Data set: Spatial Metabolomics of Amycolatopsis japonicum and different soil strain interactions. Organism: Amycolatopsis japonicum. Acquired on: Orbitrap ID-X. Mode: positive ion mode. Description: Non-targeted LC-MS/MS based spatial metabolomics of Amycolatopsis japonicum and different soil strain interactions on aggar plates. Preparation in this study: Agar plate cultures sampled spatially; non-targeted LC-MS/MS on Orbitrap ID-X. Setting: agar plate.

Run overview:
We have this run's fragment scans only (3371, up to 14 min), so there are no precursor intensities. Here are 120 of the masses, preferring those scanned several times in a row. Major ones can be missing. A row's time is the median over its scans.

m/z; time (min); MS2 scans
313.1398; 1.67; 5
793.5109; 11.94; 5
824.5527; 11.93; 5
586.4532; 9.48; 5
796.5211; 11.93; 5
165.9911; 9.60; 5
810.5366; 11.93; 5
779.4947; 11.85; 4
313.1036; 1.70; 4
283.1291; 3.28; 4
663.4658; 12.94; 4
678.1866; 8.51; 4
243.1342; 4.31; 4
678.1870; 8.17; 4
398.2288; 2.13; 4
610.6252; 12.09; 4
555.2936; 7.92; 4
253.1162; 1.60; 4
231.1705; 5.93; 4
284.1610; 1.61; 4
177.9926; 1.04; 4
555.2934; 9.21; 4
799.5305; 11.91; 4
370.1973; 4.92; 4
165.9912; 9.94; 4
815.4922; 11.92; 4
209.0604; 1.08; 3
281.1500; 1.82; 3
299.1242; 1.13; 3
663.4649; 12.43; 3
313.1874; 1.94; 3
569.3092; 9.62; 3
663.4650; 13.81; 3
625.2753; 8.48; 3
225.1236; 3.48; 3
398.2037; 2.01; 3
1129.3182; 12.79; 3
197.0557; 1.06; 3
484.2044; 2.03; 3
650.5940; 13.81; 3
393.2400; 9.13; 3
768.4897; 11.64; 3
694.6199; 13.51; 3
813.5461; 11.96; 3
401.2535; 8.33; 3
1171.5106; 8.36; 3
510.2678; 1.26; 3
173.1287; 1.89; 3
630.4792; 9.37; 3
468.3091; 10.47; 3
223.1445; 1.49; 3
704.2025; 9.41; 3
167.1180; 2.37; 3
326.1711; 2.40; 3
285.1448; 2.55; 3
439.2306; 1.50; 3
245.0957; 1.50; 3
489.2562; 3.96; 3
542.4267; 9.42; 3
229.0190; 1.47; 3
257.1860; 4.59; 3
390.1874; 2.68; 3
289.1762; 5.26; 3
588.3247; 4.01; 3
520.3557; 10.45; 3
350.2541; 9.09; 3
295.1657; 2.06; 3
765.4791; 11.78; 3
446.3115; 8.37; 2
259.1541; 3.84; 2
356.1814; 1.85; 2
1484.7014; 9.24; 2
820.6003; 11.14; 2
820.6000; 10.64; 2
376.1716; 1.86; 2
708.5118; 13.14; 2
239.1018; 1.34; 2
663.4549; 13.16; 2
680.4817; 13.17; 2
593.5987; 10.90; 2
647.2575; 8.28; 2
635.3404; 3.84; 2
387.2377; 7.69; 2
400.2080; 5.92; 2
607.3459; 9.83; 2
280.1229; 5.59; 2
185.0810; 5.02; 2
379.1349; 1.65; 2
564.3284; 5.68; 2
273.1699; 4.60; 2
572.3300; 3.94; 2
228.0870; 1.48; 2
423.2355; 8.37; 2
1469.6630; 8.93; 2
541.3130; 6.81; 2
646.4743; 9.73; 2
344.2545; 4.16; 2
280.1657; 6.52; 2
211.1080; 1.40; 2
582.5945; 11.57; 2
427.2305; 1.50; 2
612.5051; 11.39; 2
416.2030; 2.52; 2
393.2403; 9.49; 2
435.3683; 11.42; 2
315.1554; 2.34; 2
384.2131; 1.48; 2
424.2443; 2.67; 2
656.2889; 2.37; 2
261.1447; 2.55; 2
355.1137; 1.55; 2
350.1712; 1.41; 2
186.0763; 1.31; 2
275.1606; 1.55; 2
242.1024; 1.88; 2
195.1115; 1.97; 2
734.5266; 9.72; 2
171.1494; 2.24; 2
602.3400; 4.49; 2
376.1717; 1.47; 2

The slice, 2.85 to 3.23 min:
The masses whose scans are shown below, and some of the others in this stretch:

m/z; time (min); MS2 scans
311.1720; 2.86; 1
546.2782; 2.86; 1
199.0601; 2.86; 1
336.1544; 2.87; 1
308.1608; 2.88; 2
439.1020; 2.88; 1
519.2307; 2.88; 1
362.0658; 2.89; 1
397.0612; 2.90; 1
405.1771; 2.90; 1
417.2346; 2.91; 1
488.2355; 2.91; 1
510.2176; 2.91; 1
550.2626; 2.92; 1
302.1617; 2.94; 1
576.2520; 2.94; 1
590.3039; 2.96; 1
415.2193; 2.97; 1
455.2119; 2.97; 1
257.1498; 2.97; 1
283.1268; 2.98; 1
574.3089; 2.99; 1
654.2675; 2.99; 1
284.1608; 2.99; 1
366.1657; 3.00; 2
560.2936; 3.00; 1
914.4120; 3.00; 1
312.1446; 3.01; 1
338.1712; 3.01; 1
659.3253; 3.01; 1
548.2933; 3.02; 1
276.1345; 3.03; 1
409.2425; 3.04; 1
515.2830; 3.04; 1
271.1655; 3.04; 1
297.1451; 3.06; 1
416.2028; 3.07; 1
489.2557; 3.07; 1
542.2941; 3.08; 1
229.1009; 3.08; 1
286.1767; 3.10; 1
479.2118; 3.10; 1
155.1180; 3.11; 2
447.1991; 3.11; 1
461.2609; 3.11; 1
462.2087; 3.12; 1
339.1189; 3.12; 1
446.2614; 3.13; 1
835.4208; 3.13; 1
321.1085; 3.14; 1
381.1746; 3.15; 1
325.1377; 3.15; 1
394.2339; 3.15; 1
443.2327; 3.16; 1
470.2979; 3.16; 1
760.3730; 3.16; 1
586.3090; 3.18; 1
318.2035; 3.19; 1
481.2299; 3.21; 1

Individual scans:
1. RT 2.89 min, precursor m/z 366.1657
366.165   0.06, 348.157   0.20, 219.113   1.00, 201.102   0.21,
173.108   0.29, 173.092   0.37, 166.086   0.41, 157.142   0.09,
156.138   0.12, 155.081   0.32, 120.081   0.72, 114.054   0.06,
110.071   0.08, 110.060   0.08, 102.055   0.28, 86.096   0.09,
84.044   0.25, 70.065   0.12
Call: Tentatively Ala-Glu-Phe, CC(N)C(=O)NC(CCC(=O)O)C(=O)NC(Cc1ccccc1)C(=O)O or a related isomer (C17H23N3O6, [M+H]+).
Annotated peaks:
  366.165 C17H24N3O6+ precursor
  219.113 C12H15N2O2+ (loss of C5H9NO4)
  201.102 C12H13N2O+ (loss of C5H11NO5)
  173.108 C11H13N2+ (loss of C6H11NO6)
  173.092 C7H13N2O3+ (loss of C10H11NO3)
  166.086 C9H12NO2+
  156.138 C9H18NO+
  155.081 C7H11N2O2+
  120.081 C8H10N+
  114.054 C5H8NO2+
  110.071 C5H8N3+
  110.060 C6H8NO+
  102.055 C4H8NO2+
  86.096 C5H12N+
  84.044 C4H6NO+
  70.065 C4H8N+

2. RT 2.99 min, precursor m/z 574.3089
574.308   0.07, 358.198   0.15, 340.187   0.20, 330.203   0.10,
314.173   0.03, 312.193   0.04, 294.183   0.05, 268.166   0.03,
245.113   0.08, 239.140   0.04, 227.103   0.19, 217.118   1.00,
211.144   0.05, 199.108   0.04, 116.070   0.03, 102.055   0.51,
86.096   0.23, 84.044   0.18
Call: Low-mass fragments fit 102.055 C4H8NO2+, 86.096 C5H12N+, 84.044 C4H6NO+. Possible markers: 86.096 (leucine or isoleucine immonium), 84.044 (glutamate or glutamine fragment). Formula: undetermined. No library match.

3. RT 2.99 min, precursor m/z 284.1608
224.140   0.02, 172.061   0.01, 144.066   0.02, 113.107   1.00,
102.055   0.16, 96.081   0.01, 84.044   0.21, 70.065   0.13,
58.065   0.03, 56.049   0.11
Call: Ion formula probably C13H22N3O4+. Another ion of the same compound would help confirm this.
Annotated peaks:
  113.107 C6H13N2+ (loss of C7H9NO4)
  102.055 C4H8NO2+ (loss of C9H14N2O2)
  84.044 C4H6NO+
  70.065 C4H8N+
  56.049 C3H6N+

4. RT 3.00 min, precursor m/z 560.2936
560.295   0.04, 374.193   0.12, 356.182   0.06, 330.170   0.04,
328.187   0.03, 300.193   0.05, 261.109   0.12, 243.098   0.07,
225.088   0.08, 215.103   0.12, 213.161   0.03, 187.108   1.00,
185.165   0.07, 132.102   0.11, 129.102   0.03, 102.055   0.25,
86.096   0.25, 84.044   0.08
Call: Low-mass fragments fit 132.102 C6H14NO2+, 102.055 C4H8NO2+, 86.096 C5H12N+, 84.044 C4H6NO+. Possible markers: 86.096 (leucine or isoleucine immonium). Formula: undetermined. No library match.

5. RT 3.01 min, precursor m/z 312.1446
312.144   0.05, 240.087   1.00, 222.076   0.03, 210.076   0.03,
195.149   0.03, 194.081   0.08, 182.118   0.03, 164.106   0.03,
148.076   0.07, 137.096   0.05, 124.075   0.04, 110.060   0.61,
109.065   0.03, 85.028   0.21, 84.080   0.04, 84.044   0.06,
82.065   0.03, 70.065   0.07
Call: Likely formula C15H21NO6 ([M+H]+, ion C15H22NO6+).
Annotated peaks:
  312.144 C15H22NO6+ precursor
  240.087 C11H14NO5+ (loss of C4H8O)
  194.081 C10H12NO3+ (loss of C5H10O3)
  148.076 C9H10NO+ (loss of C6H12O5)
  137.096 C9H13O+ (loss of C6H9NO5)
  110.060 C6H8NO+
  85.028 C4H5O2+
  84.044 C4H6NO+
  70.065 C4H8N+

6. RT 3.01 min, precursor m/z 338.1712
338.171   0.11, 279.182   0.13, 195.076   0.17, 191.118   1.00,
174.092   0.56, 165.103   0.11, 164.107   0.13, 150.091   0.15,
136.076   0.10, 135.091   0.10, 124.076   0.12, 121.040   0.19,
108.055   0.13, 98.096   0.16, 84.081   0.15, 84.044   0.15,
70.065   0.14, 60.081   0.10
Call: Ion formula probably C16H24N3O5+.
Annotated peaks:
  338.171 C16H24N3O5+ precursor
  195.076 C9H11N2O3+ (loss of C7H13NO2)
  191.118 C11H15N2O+ (loss of C5H9NO4)
  174.092 C11H12NO+ (loss of C5H12N2O4)
  165.103 C9H13N2O+ (loss of C7H11NO4)
  164.107 C10H14NO+ (loss of C6H10N2O4)
  150.091 C9H12NO+ (loss of C7H12N2O4)
  136.076 C8H10NO+
  135.091 C8H11N2+
  124.076 C7H10NO+
  121.040 C6H5N2O+
  108.055 C5H6N3+
  98.096 C6H12N+
  84.081 C5H10N+
  84.044 C4H6NO+
  70.065 C4H8N+
  60.081 C3H10N+

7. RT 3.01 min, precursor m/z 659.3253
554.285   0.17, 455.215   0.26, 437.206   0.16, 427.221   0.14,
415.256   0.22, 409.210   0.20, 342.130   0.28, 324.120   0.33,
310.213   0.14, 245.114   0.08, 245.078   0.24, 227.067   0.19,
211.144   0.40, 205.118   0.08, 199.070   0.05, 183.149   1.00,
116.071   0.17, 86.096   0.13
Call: Likely formula C28H46N6O12 ([M+H]+, ion C28H47N6O12+). Class: Polypeptides.
Annotated peaks:
  437.206 C25H29N2O5+
  427.221 C21H33NO8+•
  409.210 C21H31NO7+•
  324.120 C14H18N3O6+
  245.078 C10H9N6O2+
  227.067 C10H7N6O+
  211.144 C11H19N2O2+
  199.070 C8H11N2O4+
  183.149 C10H19N2O+
  116.071 C5H10NO2+
  86.096 C5H12N+

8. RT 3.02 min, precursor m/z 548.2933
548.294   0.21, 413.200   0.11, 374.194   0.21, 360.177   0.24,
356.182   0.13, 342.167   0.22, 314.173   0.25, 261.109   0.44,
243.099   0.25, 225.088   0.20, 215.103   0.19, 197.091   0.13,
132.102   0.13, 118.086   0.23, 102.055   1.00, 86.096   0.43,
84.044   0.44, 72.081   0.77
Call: Ion formula probably C23H42N5O10+. A better scan would help confirm this.
Annotated peaks:
  548.294 C23H42N5O10+ precursor
  374.194 C18H30O8+•
  360.177 C15H26N3O7+ (loss of C8H16N2O3)
  356.182 C16H26N3O6+ (loss of C7H16N2O4)
  342.167 C17H26O7+•
  314.173 C16H26O6+•
  261.109 C10H17N2O6+
  225.088 C10H13N2O4+
  215.103 C9H15N2O4+
  197.091 C9H13N2O3+
  132.102 C6H14NO2+
  118.086 C5H12NO2+
  102.055 C4H8NO2+
  86.096 C5H12N+
  84.044 C4H6NO+
  72.081 C4H10N+

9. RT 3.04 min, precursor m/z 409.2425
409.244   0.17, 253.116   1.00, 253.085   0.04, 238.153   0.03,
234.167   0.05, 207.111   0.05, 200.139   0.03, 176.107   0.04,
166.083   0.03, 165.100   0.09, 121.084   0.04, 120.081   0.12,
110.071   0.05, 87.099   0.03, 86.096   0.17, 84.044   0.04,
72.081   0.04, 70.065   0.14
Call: Likely formula C18H34N4O5 ([M+Na]+, ion C18H34N4NaO5+). Class: Polypeptides. Another ion of the same compound would help confirm this.
Annotated peaks:
  409.244 C18H34N4NaO5+ precursor
  253.116 C10H18N2NaO4+ (loss of C8H16N2O)
  207.111 C9H16N2NaO2+
  165.100 C7H14N2NaO+
  120.081 C8H10N+
  110.071 C5H8N3+
  86.096 C5H12N+
  70.065 C4H8N+

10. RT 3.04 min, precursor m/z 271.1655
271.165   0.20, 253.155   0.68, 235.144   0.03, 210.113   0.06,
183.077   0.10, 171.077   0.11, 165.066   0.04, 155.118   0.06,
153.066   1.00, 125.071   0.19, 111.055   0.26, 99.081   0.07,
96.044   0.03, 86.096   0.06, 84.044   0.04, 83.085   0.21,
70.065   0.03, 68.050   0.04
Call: Ion formula probably C13H23N2O4+.
Candidates for C13H22N2O4 [M+H]+, with the chance of each:
  CCC(C)C(CO)NC(=O)CCc1cc(OC)no1 (0.20)
  not listed (0.80)
Annotated peaks:
  271.165 C13H23N2O4+ precursor
  253.155 C13H21N2O3+ (loss of H2O)
  210.113 C11H16NO3+ (loss of C2H7NO)
  183.077 C8H11N2O3+ (loss of C5H12O)
  171.077 C7H11N2O3+ (loss of C6H12O)
  155.118 C8H15N2O+ (loss of C5H8O3)
  153.066 C7H9N2O2+ (loss of C6H14O2)
  125.071 C6H9N2O+ (loss of C7H14O3)
  111.055 C5H7N2O+ (loss of C8H16O3)
  99.081 C6H11O+ (loss of C7H12N2O3)
  86.096 C5H12N+ (loss of C8H11NO4)
  83.085 C6H11+ (loss of C7H12N2O4)

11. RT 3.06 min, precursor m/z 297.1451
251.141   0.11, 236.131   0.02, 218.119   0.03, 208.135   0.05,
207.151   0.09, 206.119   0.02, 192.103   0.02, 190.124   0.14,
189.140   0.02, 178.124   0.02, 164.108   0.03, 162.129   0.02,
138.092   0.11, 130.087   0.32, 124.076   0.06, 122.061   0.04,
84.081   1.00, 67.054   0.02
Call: Ion formula probably C14H21N2O5+.
Annotated peaks:
  138.092 C8H12NO+ (loss of C6H9NO4)
  130.087 C6H12NO2+ (loss of C8H9NO3)
  124.076 C7H10NO+ (loss of C7H11NO4)
  84.081 C5H10N+

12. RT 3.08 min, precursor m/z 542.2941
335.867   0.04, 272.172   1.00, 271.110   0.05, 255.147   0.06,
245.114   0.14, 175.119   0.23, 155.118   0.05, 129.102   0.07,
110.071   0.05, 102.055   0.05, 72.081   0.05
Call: Low-mass fragments fit 110.071 C5H8N3+, 102.055 C4H8NO2+, 72.081 C4H10N+. Formula: undetermined. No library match.

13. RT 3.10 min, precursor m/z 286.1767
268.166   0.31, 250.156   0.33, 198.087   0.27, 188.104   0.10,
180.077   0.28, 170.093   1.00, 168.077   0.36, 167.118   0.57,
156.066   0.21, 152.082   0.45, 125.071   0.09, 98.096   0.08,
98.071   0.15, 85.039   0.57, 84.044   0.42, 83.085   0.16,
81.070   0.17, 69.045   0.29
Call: Ion formula probably C13H24N3O4+.
Annotated peaks:
  268.166 C13H22N3O3+ (loss of H2O)
  250.156 C13H20N3O2+ (loss of 2 H2O)
  198.087 C8H12N3O3+ (loss of C5H12O)
  188.104 C7H14N3O3+ (loss of C6H10O)
  180.077 C10H12O3+•
  170.093 C7H12N3O2+ (loss of C6H12O2)
  168.077 C7H10N3O2+ (loss of C6H14O2)
  167.118 C9H15N2O+ (loss of C4H9NO3)
  156.066 C7H10NO3+ (loss of C6H14N2O)
  152.082 C7H10N3O+ (loss of C6H14O3)
  125.071 C6H9N2O+ (loss of C7H15NO3)
  98.096 C6H12N+ (loss of C7H12N2O4)
  98.071 C4H8N3+ (loss of C9H16O4)
  85.039 C3H5N2O+
  84.044 C4H6NO+
  83.085 C6H11+
  81.070 C6H9+
  69.045 C3H5N2+

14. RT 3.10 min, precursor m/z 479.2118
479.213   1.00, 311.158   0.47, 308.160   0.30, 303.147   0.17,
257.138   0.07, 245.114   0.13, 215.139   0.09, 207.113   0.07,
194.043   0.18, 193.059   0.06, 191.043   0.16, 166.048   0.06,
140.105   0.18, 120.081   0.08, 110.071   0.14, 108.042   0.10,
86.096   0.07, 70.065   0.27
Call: Ion formula probably C20H32N4NaO8+. Another ion of the same compound would help confirm this.
Annotated peaks:
  479.213 C20H32N4NaO8+ precursor
  311.158 C13H24N2NaO5+ (loss of C7H8N2O3)
  308.160 C15H22N3O4+ (loss of C5H10NNaO4)
  215.139 C10H19N2O3+
  194.043 C7H9NNaO4+
  193.059 C7H10N2NaO3+
  191.043 C7H8N2NaO3+
  166.048 C6H9NNaO3+
  140.105 C6H15NNaO+
  120.081 C8H10N+
  110.071 C5H8N3+
  108.042 C4H7NNaO+
  86.096 C5H12N+
  70.065 C4H8N+

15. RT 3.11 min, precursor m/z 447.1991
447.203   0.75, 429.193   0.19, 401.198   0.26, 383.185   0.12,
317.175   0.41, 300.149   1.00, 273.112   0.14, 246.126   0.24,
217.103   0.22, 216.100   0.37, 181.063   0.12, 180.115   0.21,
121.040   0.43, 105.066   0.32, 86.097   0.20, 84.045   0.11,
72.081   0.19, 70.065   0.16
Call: Low-mass fragments fit 105.066 C3H9N2O2+, 86.097 C5H12N+, 84.045 C4H6NO+, 72.081 C4H10N+, 70.065 C4H8N+. Possible markers: 86.097 (leucine or isoleucine immonium), 70.065 (proline immonium). Formula: undetermined. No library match.

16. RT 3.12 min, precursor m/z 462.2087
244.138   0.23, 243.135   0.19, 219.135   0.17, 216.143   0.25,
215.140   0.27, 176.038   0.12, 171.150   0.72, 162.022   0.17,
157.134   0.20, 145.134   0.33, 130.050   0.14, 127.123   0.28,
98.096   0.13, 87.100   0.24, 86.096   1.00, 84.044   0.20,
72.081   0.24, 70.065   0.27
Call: Low-mass fragments fit 171.150 C9H19N2O+, 157.134 C8H17N2O+, 145.134 C7H17N2O+, 130.050 C5H8NO3+, 127.123 C7H15N2+, 98.096 C6H12N+, 86.096 C5H12N+, 84.044 C4H6NO+, 72.081 C4H10N+, 70.065 C4H8N+. Possible markers: 86.096 (leucine or isoleucine immonium), 84.044 (glutamate or glutamine fragment), 70.065 (proline immonium). Formula: undetermined. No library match.

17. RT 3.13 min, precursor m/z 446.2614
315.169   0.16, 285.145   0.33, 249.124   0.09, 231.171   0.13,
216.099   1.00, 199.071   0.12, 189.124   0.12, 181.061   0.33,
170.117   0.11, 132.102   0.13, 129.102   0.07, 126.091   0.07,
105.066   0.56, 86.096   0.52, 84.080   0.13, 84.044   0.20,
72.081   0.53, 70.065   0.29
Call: Likely formula C19H35N5O7 ([M+H]+, ion C19H36N5O7+). Class: Carboxylic acids and derivatives.
Candidates for C19H35N5O7 [M+H]+, with the chance of each:
  CC(C)CC(NC(=O)C(CCC(N)=O)NC(=O)C(N)CO)C(=O)NC(C(=O)O)C(C)C (in silico) (0.10)
  not listed (0.90)
Annotated peaks:
  315.169 C16H21N5O2+•
  285.145 C13H21N2O5+ (loss of C6H15N3O2)
  231.171 C11H23N2O3+
  216.099 C8H14N3O4+
  199.071 C8H11N2O4+
  189.124 C8H17N2O3+
  181.061 C8H9N2O3+
  170.117 C9H16NO2+
  132.102 C6H14NO2+
  129.102 C6H13N2O+
  126.091 C7H12NO+
  105.066 C3H9N2O2+
  86.096 C5H12N+
  84.080 C5H10N+
  84.044 C4H6NO+
  72.081 C4H10N+
  70.065 C4H8N+

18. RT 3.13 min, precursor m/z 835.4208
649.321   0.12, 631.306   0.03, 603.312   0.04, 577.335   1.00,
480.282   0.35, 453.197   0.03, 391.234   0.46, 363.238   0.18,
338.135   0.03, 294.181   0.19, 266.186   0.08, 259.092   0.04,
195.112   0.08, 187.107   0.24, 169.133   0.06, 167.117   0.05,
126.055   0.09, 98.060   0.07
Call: Low-mass fragments fit 169.133 C9H17N2O+, 126.055 C6H8NO2+, 98.060 C5H8NO+. Formula: undetermined. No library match.

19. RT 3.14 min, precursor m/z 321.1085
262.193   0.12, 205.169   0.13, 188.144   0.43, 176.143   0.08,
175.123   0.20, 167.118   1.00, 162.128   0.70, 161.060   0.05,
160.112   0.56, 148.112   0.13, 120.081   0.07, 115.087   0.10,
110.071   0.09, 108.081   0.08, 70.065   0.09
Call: The ion is C15H17N2O6+. Another ion of the same compound would help confirm this.

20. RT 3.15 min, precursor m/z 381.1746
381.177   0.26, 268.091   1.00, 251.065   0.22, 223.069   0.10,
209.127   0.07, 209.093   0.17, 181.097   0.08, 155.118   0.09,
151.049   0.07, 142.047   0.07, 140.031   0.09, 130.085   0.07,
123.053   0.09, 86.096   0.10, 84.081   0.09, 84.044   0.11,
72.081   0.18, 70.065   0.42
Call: Low-mass fragments fit 155.118 C8H15N2O+, 86.096 C5H12N+, 84.081 C5H10N+, 84.044 C4H6NO+, 72.081 C4H10N+, 70.065 C4H8N+. Possible markers: 70.065 (proline immonium). Formula: undetermined. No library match.

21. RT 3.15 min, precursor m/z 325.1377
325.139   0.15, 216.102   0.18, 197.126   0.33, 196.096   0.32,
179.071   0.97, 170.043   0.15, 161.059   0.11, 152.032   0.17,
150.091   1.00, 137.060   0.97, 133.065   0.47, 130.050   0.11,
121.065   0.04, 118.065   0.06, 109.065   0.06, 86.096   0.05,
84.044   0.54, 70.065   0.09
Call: Likely formula C15H20N2O6 ([M+H]+, ion C15H21N2O6+).
Annotated peaks:
  325.139 C15H21N2O6+ precursor
  216.102 C13H14NO2+ (loss of C2H7NO4)
  196.096 C10H14NO3+ (loss of C5H7NO3)
  179.071 C10H11O3+ (loss of C5H10N2O3)
  161.059 C10H9O2+ (loss of C5H12N2O4)
  150.091 C9H12NO+ (loss of C6H9NO5)
  137.060 C8H9O2+ (loss of C7H12N2O4)
  133.065 C9H9O+ (loss of C6H12N2O5)
  130.050 C5H8NO3+ (loss of C10H13NO3)
  121.065 C8H9O+
  118.065 C8H8N+
  109.065 C7H9O+
  86.096 C5H12N+
  84.044 C4H6NO+
  70.065 C4H8N+

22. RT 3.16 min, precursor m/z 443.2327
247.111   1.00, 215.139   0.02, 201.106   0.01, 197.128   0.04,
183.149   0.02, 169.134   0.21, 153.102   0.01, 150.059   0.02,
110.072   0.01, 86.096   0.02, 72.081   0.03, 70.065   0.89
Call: Likely formula C20H34N4O5S ([M+H]+, ion C20H35N4O5S+). Class: Polypeptides.
Candidates for C20H34N4O5S [M+H]+, with the chance of each:
  CSCCC(NC(=O)C1CCCN1C(=O)C(NC(=O)C1CCCN1)C(C)C)C(=O)O (in silico) (0.21)
  not listed (0.79)
Annotated peaks:
  197.128 C10H17N2O2+
  169.134 C9H17N2O+
  70.065 C4H8N+

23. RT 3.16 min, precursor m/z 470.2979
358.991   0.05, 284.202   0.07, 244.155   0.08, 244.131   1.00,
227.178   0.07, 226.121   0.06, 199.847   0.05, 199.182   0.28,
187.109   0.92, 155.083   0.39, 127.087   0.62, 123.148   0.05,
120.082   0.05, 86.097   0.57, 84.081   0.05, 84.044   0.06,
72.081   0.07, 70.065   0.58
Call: Tentatively cyclo(L-Leu-L-4-Hyp), CC(C)CC1NC(=O)C2CC(O)CN2C1=O or a related isomer (C11H18N2O3, [2M+NH4]+). Class: Carboxylic acids and derivatives. Another ion of the same compound would help confirm this.
Annotated peaks:
  244.131 C13H16N4O+•
  127.087 C6H11N2O+
  86.097 C5H12N+
  84.081 C5H10N+
  84.044 C4H6NO+
  72.081 C4H10N+
  70.065 C4H8N+

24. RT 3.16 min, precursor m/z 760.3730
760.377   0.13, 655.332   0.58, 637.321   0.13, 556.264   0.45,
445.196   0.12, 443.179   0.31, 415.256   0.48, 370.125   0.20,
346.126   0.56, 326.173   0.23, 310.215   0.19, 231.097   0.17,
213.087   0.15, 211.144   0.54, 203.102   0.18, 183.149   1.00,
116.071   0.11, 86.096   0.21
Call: Low-mass fragments fit 116.071 C5H10NO2+, 86.096 C5H12N+. Possible markers: 86.096 (leucine or isoleucine immonium). Formula: undetermined. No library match.

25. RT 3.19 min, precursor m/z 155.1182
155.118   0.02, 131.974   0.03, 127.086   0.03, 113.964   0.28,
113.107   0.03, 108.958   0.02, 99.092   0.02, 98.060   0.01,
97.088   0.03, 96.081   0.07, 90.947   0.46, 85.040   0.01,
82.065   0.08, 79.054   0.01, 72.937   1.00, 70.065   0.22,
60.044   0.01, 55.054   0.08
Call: Ion formula probably C8H15N2O+. Much of the strong signal is not assigned to this ion.

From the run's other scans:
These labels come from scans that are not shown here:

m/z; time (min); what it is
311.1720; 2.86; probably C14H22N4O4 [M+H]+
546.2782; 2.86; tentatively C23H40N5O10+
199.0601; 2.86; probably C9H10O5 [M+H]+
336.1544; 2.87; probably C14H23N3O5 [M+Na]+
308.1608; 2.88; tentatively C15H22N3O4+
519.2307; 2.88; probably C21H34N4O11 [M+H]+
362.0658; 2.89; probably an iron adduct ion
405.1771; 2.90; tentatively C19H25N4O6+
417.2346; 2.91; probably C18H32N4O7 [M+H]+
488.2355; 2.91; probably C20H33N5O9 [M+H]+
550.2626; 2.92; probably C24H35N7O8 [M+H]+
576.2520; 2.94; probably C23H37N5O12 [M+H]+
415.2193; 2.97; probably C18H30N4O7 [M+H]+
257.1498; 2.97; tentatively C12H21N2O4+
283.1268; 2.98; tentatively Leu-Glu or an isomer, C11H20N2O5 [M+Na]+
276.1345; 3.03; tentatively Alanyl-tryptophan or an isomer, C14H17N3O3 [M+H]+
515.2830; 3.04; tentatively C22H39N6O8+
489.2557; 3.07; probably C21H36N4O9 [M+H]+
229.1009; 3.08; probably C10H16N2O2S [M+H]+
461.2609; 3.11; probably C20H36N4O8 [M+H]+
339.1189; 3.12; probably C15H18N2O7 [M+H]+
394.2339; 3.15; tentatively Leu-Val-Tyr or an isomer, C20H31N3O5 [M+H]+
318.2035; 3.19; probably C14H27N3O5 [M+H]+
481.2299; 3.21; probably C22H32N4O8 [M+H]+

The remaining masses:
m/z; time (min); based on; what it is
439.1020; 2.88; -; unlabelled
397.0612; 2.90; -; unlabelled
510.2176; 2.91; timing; probably [M+Na]+ of the molecule that gives 488.2355 (C20H33N5O9)
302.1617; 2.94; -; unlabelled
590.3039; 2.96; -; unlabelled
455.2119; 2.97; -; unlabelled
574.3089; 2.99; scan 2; unlabelled
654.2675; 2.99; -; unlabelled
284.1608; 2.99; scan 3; tentatively C13H22N3O4+
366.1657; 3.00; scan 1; tentatively Ala-Glu-Phe or an isomer, C17H23N3O6 [M+H]+
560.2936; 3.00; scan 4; unlabelled
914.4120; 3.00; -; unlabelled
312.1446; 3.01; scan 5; probably C15H21NO6 [M+H]+
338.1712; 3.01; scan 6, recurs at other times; tentatively C16H24N3O5+ (perhaps background, or a peak's tail)
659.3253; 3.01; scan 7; probably C28H46N6O12 [M+H]+
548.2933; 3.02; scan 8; tentatively C23H42N5O10+
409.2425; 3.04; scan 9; probably C18H34N4O5 [M+Na]+
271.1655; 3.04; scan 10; tentatively C13H23N2O4+
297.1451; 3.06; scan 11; tentatively C14H21N2O5+
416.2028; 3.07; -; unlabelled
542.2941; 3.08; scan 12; unlabelled
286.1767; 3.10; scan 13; tentatively C13H24N3O4+
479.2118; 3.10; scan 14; tentatively C20H32N4NaO8+
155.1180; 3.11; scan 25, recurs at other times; tentatively C8H15N2O+ (the spectrum may be mixed) (perhaps background, or a peak's tail)
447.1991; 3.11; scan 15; unlabelled
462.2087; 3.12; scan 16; unlabelled
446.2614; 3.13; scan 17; probably C19H35N5O7 [M+H]+
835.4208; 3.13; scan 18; unlabelled
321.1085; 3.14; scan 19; probably C15H17N2O6+
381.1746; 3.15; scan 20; unlabelled
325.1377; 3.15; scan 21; probably C15H20N2O6 [M+H]+
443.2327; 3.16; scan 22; probably C20H34N4O5S [M+H]+
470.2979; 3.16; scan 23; tentatively cyclo(L-Leu-L-4-Hyp) or an isomer, C11H18N2O3 [2M+NH4]+
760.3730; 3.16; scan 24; unlabelled
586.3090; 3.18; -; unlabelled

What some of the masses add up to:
- At 2.91 min, 2 masses probably come from one molecule, C20H33N5O9: 488.2355 [M+H]+ and 510.2176 [M+Na]+.